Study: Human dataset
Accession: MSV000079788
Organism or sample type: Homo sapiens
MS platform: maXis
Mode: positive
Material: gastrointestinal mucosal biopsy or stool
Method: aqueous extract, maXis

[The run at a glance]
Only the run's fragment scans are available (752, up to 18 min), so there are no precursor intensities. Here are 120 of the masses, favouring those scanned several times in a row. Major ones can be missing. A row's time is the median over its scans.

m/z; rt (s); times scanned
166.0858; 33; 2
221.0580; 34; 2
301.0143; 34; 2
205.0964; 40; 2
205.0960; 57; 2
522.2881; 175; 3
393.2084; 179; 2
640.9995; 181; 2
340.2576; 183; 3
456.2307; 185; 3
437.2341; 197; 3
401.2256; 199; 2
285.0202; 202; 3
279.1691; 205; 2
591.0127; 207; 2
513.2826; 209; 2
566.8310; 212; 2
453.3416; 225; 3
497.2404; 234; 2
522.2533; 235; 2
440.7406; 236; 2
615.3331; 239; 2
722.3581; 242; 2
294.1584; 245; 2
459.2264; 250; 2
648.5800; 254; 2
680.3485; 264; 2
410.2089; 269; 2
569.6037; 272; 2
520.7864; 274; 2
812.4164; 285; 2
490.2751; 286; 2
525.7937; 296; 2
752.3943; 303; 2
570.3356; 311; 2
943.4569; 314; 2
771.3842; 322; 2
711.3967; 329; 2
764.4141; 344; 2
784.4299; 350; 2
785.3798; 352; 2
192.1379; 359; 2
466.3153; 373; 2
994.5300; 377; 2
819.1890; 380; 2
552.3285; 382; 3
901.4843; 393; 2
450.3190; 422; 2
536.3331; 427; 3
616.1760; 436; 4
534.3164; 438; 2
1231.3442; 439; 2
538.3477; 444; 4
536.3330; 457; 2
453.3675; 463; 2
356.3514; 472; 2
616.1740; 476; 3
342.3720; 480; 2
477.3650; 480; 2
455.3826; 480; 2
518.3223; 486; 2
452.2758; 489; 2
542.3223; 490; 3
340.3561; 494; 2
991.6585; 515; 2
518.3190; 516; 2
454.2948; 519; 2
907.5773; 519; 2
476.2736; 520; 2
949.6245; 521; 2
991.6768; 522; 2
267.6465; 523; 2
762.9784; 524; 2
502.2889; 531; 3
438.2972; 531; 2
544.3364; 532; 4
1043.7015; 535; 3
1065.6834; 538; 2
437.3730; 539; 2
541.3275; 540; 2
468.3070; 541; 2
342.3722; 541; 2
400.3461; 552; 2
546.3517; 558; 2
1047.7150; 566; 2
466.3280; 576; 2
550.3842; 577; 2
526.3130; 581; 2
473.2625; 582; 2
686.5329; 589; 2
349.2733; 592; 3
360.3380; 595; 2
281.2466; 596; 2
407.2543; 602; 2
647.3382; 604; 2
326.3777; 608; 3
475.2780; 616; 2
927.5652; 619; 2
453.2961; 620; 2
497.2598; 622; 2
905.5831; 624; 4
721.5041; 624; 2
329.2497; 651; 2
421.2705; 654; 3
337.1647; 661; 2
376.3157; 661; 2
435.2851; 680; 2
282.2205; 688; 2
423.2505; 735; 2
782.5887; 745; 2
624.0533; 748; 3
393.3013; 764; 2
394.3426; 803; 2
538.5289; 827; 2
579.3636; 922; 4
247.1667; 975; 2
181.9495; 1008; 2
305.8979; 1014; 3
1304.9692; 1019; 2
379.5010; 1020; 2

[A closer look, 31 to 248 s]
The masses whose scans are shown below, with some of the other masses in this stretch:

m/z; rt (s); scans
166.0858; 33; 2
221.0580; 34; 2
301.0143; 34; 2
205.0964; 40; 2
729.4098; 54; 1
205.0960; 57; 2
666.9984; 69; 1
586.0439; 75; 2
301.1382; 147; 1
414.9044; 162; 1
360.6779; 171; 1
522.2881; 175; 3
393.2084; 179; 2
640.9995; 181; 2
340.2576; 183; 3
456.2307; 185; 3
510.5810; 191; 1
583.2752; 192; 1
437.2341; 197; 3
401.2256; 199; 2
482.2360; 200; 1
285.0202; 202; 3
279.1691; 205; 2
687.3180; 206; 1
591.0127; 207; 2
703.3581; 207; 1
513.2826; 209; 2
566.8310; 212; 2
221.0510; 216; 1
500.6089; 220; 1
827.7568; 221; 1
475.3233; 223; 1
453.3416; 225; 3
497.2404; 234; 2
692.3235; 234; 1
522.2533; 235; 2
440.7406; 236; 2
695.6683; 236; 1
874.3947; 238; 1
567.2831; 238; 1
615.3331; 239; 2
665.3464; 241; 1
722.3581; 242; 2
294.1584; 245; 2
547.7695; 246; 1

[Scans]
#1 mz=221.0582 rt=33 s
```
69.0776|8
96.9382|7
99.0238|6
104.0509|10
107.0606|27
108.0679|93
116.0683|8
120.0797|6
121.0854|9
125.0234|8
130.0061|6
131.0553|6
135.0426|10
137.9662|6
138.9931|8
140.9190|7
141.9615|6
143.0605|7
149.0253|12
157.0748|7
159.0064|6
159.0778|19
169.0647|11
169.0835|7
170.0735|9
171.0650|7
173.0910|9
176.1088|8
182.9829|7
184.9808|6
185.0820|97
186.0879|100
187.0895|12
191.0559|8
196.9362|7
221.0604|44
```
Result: Ion C10H10ClN4+, likely [M+H]+ of C10H9ClN4; structure open. A better scan would help confirm this.
Annotated peaks:
107.0606 C6H7N2+ (loss of C4H3ClN2)
120.0797 C8H10N+ (loss of C2ClN3)
143.0605 C9H7N2+ (loss of CH3ClN2)
157.0748 C10H9N2+ (loss of HClN2)
171.0650 C9H7N4+ (loss of CH3Cl)
185.0820 C10H9N4+ (loss of HCl)
221.0604 C10H10ClN4+ precursor

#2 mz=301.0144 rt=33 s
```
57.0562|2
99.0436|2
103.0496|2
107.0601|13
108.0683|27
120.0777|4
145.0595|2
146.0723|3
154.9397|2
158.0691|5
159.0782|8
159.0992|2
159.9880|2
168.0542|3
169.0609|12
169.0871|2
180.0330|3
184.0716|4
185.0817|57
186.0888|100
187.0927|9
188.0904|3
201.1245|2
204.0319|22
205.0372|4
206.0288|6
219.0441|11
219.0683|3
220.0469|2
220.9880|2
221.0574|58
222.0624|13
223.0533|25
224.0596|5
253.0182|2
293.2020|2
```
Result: Precursor loses SO3 to 221.0574. Tentative formulas, best first: C10H10ClN4O3S+ 0.15. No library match.

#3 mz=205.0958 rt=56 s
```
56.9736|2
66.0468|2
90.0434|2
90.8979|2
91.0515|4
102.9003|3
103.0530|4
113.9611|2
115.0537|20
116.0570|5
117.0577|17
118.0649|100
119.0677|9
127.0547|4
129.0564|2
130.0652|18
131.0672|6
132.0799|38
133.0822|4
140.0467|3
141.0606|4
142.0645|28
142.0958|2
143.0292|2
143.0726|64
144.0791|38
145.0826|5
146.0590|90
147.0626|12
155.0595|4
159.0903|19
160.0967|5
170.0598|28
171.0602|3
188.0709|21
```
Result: [M+H]+ of Tryptophan (C11H12N2O2); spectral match. NC(Cc1c[nH]c2ccccc12)C(=O)O.
Annotated peaks:
91.0515 C2H7N2O2+ (loss of C9H6)
115.0537 C9H7+ (loss of C2H6N2O2)
118.0649 C8H8N+ (*c1c[nH]c2ccccc12)
127.0547 C10H7+ (loss of CH6N2O2)
130.0652 C9H8N+ indolylmethyl (quinolinium)
132.0799 C9H10N+ (*Cc1c[nH]c2ccccc12)
142.0645 C10H8N+ (loss of CH5NO2)
144.0791 C10H10N+ (loss of CH3NO2)
146.0590 C9H8NO+ (loss of C2H5NO)
159.0903 C10H11N2+ tryptophan immonium
170.0598 C11H8NO+ (loss of H2O + NH3)
188.0709 C11H10NO2+ (loss of NH3)

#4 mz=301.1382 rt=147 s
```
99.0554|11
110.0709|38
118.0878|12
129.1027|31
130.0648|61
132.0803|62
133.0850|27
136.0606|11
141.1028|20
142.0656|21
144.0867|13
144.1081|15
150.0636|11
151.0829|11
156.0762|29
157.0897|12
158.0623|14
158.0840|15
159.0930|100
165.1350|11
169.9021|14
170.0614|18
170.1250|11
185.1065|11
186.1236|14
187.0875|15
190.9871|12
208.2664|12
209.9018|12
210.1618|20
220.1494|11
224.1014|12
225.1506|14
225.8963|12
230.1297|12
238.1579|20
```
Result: Small ions: 142.0656 C10H8N+, 130.0648 C9H8N+, 99.0554 C4H7N2O+. Often a marker: 130.0648 (indole methylene); isomers are possible. Formula: undetermined. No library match.

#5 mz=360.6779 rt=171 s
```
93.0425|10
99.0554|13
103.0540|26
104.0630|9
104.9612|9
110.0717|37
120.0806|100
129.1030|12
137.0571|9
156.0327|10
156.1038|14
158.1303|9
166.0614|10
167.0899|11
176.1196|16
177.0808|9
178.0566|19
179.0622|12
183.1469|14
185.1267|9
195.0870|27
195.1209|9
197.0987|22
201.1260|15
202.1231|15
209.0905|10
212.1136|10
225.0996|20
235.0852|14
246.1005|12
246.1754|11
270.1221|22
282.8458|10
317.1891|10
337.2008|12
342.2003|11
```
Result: Small ions: 129.1030 C6H13N2O+, 120.0806 C8H10N+, 103.0540 C8H7+, 99.0554 C4H7N2O+. Often a marker: 120.0806 (phenylalanine immonium); isomers are possible. Formula: undetermined. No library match.

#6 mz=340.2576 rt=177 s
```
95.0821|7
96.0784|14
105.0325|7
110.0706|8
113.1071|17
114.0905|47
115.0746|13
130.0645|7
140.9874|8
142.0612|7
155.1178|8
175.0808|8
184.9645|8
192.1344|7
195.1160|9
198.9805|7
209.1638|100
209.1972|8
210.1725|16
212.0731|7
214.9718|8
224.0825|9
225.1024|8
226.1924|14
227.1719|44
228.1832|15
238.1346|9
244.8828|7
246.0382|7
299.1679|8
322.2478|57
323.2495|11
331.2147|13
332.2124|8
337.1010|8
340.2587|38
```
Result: Ion C18H34N3O3+, likely [M+H]+ of C18H33N3O3; structure open. A better scan would help confirm this.
Annotated peaks:
105.0325 C7H5O+
110.0706 C5H8N3+
113.1071 C6H13N2+
114.0905 C6H12NO+
115.0746 C6H11O2+
130.0645 C9H8N+
142.0612 C5H8N3O2+ (loss of C13H26O)
155.1178 C8H15N2O+ (loss of C10H19NO2)
192.1344 C7H18N3O3+ (loss of C11H16)
209.1638 C12H21N2O+ (loss of C6H13NO2)
322.2478 C18H32N3O2+ (loss of H2O)
340.2587 C18H34N3O3+ precursor
Chance of each structure:
O=C1CCCCCNC(=O)CCCCCNC(=O)CCCCCN1 as [M+H]+ 0.46
6-[6-(6-aminohexanoylamino)hexanoylamino]hexanoic acid, NCCCCCC(=O)NCCCCCC(=O)NCCCCCC(=O)O as [M+H-H2O]+ 0.04
something else 0.50

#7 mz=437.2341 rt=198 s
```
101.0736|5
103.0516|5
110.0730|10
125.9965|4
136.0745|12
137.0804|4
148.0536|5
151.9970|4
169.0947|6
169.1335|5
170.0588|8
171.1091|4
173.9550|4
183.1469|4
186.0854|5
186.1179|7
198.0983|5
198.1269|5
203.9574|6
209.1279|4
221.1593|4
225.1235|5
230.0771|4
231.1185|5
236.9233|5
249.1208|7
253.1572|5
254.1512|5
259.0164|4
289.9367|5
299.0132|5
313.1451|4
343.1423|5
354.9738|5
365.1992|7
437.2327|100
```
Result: Ion formula probably C18H38NaO10+. Another ion of the same compound would help confirm this.

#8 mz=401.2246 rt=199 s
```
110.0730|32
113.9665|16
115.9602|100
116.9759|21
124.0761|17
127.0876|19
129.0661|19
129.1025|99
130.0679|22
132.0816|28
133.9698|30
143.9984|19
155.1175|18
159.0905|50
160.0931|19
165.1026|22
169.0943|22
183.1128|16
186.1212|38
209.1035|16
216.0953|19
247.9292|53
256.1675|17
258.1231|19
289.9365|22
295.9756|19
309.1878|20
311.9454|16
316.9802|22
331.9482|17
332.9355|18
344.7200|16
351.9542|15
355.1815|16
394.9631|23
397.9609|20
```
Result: Precursor loses C2H6O to 355.1815. Small ions: 132.0816 C9H10N+, 127.0876 C6H11N2O+. Formula: undetermined. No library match.

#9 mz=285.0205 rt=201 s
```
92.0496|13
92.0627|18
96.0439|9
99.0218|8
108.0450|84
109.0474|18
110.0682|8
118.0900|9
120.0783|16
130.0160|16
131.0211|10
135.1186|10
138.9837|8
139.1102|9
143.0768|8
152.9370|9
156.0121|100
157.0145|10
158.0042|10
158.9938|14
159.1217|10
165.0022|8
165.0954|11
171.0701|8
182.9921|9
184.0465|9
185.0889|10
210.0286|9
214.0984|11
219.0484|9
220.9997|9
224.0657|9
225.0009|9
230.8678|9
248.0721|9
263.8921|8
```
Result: Tentatively Sulfaclozine, Nc1ccc(S(=O)(=O)Nc2cncc(Cl)n2)cc1 (C10H9ClN4O2S, [M+H]+). Class: Benzene and substituted derivatives.
Annotated peaks:
92.0496 C6H6N+ (loss of C4H4ClN3O2S)
96.0439 C5H6NO+ (loss of C5H4ClN3OS)
108.0450 C6H6NO+ (loss of C4H4ClN3OS)
130.0160 C4H5ClN3+ (loss of C6H5NO2S)
156.0121 C6H6NO2S+ (loss of C4H4ClN3)
Chance of each structure for C10H9ClN4O2S [M+H]+:
Sulfaclozine, Nc1ccc(S(=O)(=O)Nc2cncc(Cl)n2)cc1 0.58
Sulfachloropyridazine, Nc1ccc(S(=O)(=O)Nc2ccc(Cl)nn2)cc1 0.33
something else 0.09

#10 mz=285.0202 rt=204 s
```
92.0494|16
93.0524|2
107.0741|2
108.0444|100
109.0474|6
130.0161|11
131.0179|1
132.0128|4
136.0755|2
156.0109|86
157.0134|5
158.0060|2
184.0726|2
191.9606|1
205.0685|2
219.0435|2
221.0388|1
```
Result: Likely Sulfachloropyridazine, Nc1ccc(S(=O)(=O)Nc2ccc(Cl)nn2)cc1 (C10H9ClN4O2S, [M+H]+). Class: Benzene and substituted derivatives.
Annotated peaks:
92.0494 C6H6N+ (*c1ccc(N)cc1)
108.0444 C6H6NO+ (loss of C4H4ClN3OS)
130.0161 C4H5ClN3+ (*Nc1ccc(Cl)nn1)
156.0109 C6H6NO2S+ (*S(=O)(=O)c1ccc(N)cc1)
Chance of each structure for C10H9ClN4O2S [M+H]+:
Sulfachloropyridazine, Nc1ccc(S(=O)(=O)Nc2ccc(Cl)nn2)cc1 0.78
Sulfaclozine, Nc1ccc(S(=O)(=O)Nc2cncc(Cl)n2)cc1 0.04
something else 0.18

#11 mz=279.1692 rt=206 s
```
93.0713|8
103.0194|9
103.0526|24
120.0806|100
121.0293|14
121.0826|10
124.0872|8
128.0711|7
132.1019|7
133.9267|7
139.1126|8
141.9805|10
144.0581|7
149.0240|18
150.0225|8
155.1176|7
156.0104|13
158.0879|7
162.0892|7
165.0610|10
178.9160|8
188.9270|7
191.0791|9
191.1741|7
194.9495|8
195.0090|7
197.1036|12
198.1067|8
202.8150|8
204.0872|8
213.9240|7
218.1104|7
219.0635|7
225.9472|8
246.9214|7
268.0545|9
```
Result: Ion C15H23N2O3+, likely [M+H]+ of C15H22N2O3; structure open.
Annotated peaks:
120.0806 C8H10N+ (loss of C7H13NO3)
121.0293 C7H5O2+ (loss of C8H18N2O)
128.0711 C6H10NO2+ (loss of C9H13NO)
132.1019 C6H14NO2+ (loss of C9H9NO)
139.1126 C9H15O+ (loss of C6H8N2O2)
149.0240 C8H5O3+ (loss of C7H18N2)
155.1176 C8H15N2O+ (loss of C7H8O2)

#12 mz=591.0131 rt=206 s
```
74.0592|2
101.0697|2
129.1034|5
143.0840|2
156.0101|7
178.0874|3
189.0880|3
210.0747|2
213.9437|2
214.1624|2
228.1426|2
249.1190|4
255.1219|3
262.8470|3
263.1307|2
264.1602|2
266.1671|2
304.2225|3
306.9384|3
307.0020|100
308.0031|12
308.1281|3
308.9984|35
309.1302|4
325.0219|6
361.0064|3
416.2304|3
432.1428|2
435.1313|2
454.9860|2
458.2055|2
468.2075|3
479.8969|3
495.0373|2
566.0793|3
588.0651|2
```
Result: Comes out with scan 10, and together they fit one molecule, C10H9ClN4O2S, as [M+H]+ there and [2M+Na]+ here. So this ion is probably C20H18Cl2N8NaO4S2+.
Annotated peaks:
129.1034 C6H13N2O+

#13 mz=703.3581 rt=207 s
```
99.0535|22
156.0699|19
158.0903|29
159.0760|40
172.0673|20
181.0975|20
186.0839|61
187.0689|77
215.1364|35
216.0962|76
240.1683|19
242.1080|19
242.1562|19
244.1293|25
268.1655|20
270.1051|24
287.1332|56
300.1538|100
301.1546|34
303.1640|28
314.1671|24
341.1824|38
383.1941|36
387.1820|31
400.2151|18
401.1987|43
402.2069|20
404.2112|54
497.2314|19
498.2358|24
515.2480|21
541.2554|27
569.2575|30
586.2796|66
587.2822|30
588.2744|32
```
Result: Ion C29H51N8O12+, likely [M+H]+ of C29H50N8O12; structure open. Class: Carboxylic acids and derivatives.
Annotated peaks:
159.0760 C6H11N2O3+
181.0975 C9H13N2O2+
242.1080 C5H16N5O6+
268.1655 C13H22N3O3+
270.1051 C6H16N5O7+
541.2554 C18H37N8O11+ (loss of C11H14O)

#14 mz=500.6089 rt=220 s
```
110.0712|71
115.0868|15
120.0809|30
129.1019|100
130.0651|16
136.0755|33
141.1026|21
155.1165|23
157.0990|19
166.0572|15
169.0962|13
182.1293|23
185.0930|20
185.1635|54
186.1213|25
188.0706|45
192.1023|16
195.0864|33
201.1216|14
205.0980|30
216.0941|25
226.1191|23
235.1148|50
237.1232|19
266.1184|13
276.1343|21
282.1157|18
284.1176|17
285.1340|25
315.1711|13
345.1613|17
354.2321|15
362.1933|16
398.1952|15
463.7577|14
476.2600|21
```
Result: Small ions: 130.0651 C9H8N+, 120.0809 C8H10N+, 115.0868 C5H11N2O+. Often a marker: 130.0651 (indole methylene), 120.0809 (phenylalanine immonium); isomers are possible. Formula: undetermined. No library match.

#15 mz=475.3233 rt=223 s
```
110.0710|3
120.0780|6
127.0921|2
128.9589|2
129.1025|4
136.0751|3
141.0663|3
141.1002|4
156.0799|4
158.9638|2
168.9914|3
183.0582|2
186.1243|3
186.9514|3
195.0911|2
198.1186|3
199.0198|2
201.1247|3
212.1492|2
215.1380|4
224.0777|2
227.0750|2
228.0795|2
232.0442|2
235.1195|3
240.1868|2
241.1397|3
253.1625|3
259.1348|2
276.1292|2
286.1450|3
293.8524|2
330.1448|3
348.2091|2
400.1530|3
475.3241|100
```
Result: Tentatively O=C1CCCCCNC(=O)CCCCCNC(=O)CCCCCNC(=O)CCCCCN1 (C24H44N4O4, [M+Na]+). Another ion of the same compound would help confirm this.
Annotated peaks:
110.0710 C5H8N3+
129.1025 C6H13N2O+
136.0751 C8H10NO+
141.1002 C5H14N2NaO+
156.0799 C11H10N+
195.0911 C13H11N2+
227.0750 C6H12N4NaO4+
241.1397 C11H22NaO4+
253.1625 C10H22N4NaO2+
276.1292 C12H19N3NaO3+ (loss of C12H25NO)
475.3241 C24H44N4NaO4+ precursor

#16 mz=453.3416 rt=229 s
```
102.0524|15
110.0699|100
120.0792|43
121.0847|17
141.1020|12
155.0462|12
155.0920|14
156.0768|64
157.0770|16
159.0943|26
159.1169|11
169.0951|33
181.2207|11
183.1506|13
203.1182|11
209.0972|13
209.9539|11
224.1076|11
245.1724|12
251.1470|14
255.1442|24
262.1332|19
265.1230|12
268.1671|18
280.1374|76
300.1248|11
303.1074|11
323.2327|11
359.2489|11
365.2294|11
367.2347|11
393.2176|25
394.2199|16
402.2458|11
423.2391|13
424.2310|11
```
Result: Appears at about the same time as scan 15, and together they fit one molecule, C24H44N4O4, as [M+Na]+ there and [M+H]+ here. Tentatively O=C1CCCCCNC(=O)CCCCCNC(=O)CCCCCNC(=O)CCCCCN1 (C24H44N4O4, [M+H]+). A better scan would help confirm this.
Annotated peaks:
110.0699 C5H8N3+
120.0792 C8H10N+
141.1020 C7H13N2O+
155.0462 C6H7N2O3+
155.0920 C6H11N4O+
156.0768 C6H10N3O2+
157.0770 C10H9N2+
159.1169 C12H15+
203.1182 C12H15N2O+
209.0972 C15H13O+
224.1076 C15H14NO+
255.1442 C11H19N4O3+ (loss of C13H26O)
323.2327 C18H31N2O3+ (loss of C6H14N2O)
367.2347 C18H31N4O4+ (loss of C6H14)
Chance of each structure for C24H44N4O4 [M+H]+:
O=C1CCCCCNC(=O)CCCCCNC(=O)CCCCCNC(=O)CCCCCN1 0.60
something else 0.40

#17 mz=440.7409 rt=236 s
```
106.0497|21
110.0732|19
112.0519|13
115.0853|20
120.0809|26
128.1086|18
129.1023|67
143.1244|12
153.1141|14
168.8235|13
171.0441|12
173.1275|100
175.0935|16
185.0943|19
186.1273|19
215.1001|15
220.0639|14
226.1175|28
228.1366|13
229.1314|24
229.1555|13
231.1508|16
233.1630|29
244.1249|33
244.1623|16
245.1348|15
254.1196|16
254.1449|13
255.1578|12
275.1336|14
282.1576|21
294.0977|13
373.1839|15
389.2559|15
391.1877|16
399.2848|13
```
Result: Small ions: 120.0809 C8H10N+, 115.0853 C5H11N2O+, 106.0497 C3H8NO3+. Often a marker: 120.0809 (phenylalanine immonium); isomers are possible. Formula: undetermined. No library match.

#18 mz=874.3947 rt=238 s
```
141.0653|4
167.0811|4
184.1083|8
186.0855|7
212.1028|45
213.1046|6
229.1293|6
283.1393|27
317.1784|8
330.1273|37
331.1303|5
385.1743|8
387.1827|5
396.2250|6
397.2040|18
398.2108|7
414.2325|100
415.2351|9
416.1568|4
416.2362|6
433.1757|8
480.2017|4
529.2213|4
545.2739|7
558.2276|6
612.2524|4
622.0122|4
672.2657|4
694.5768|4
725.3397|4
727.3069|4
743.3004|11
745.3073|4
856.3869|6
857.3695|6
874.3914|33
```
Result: Ion C36H60N9O14S+, likely [M+H]+ of C36H59N9O14S; structure open. Class: Carboxylic acids and derivatives.
Annotated peaks:
141.0653 C6H9N2O2+
229.1293 C9H17N4O3+
856.3869 C36H58N9O13S+ (loss of H2O)
857.3695 C36H57N8O14S+ (loss of NH3)
874.3914 C36H60N9O14S+ precursor

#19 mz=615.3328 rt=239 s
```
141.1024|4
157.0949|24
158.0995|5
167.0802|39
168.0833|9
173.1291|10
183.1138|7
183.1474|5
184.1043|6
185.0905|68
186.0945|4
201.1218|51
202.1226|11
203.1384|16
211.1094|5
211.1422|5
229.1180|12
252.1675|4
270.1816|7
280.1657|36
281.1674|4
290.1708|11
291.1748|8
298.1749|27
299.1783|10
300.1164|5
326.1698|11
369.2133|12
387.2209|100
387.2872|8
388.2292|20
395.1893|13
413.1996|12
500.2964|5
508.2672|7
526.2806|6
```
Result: Ion C27H47N6O10+, likely [M+H]+ of C27H46N6O10; structure open.
Annotated peaks:
141.1024 C7H13N2O+
167.0802 C8H11N2O2+
173.1291 C8H17N2O2+
183.1138 C9H15N2O2+
203.1384 C9H19N2O3+
270.1816 C13H24N3O3+
280.1657 C14H22N3O3+
290.1708 C12H24N3O5+
298.1749 C14H24N3O4+
326.1698 C15H24N3O5+
500.2964 C24H42N3O8+ (loss of C3H5N3O2)
508.2672 C25H38N3O8+ (loss of C2H9N3O2)

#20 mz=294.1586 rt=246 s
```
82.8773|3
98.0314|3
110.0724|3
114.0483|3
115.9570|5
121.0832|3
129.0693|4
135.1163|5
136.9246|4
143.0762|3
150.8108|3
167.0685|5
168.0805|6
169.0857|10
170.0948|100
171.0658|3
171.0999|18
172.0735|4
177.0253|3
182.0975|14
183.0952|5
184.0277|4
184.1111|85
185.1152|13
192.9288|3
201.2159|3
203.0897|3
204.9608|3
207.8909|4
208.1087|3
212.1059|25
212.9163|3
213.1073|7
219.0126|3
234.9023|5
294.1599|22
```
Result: Likely ondansetron, Cc1nccn1CC1CCc2c(c3ccccc3n2C)C1=O (C18H19N3O, [M+H]+). Class: Indoles and derivatives.
Annotated peaks:
135.1163 C10H15+ (loss of C8H5N3O)
168.0805 C12H10N+ (loss of C6H10N2O)
170.0948 C12H12N+ (loss of C6H8N2O)
182.0975 C13H12N+ (loss of C5H8N2O)
184.1111 C13H14N+ (loss of C5H6N2O)
212.1059 C14H14NO+ (*CC1CCc2c(c3ccccc3n2C)C1=O)
294.1599 C18H20N3O+ precursor
Chance of each structure for C18H19N3O [M+H]+:
ondansetron, Cc1nccn1CC1CCc2c(c3ccccc3n2C)C1=O 0.71
something else 0.29

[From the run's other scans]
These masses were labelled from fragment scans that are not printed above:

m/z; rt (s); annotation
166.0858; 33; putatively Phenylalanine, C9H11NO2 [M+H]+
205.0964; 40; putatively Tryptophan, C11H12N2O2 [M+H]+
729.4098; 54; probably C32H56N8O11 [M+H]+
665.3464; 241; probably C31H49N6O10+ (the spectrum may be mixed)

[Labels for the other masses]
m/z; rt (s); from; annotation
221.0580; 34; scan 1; probably C10H9ClN4 [M+H]+
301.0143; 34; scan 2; unknown
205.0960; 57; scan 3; putatively Tryptophan, C11H12N2O2 [M+H]+
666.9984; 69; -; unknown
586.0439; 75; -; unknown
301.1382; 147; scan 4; unknown
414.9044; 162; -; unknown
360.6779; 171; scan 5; unknown
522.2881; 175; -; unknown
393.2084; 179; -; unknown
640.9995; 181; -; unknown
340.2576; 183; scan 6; probably C18H33N3O3 [M+H]+
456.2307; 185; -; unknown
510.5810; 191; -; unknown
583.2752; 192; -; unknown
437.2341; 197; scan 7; tentatively C18H38NaO10+
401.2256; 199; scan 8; unknown
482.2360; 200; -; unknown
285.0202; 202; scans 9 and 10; likely Sulfachloropyridazine, C10H9ClN4O2S [M+H]+, often an added standard
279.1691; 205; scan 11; probably C15H22N2O3 [M+H]+
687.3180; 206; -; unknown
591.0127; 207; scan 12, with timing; probably [2M+Na]+ of the molecule that gives 285.0202 (likely Sulfachloropyridazine), often an added standard
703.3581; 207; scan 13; probably C29H50N8O12 [M+H]+
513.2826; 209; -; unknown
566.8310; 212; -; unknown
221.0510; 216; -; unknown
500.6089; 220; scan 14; unknown
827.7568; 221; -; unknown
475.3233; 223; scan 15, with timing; probably [M+Na]+ of the molecule that gives 453.3416 (tentatively O=C1CCCCCNC(=O)CCCCCNC(=O)CCCCCNC(=O)CCCCCN1), usually a lab contaminant
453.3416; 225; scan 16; tentatively O=C1CCCCCNC(=O)CCCCCNC(=O)CCCCCNC(=O)CCCCCN1, C24H44N4O4 [M+H]+, usually a lab contaminant
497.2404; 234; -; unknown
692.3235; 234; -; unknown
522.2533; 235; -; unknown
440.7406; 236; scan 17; unknown
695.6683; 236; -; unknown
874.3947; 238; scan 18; probably C36H59N9O14S [M+H]+
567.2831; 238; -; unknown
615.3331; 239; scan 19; probably C27H46N6O10 [M+H]+
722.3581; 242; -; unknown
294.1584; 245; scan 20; likely ondansetron, C18H19N3O [M+H]+
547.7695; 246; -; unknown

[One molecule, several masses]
- At 202 s, 2 masses probably come from one molecule, likely Sulfachloropyridazine (C10H9ClN4O2S), often an added standard: 285.0202 [M+H]+ and 591.0127 [2M+Na]+.
- At 225 s, 2 masses probably come from one molecule, tentatively O=C1CCCCCNC(=O)CCCCCNC(=O)CCCCCNC(=O)CCCCCN1 (C24H44N4O4), usually a lab contaminant: 453.3416 [M+H]+ and 475.3233 [M+Na]+.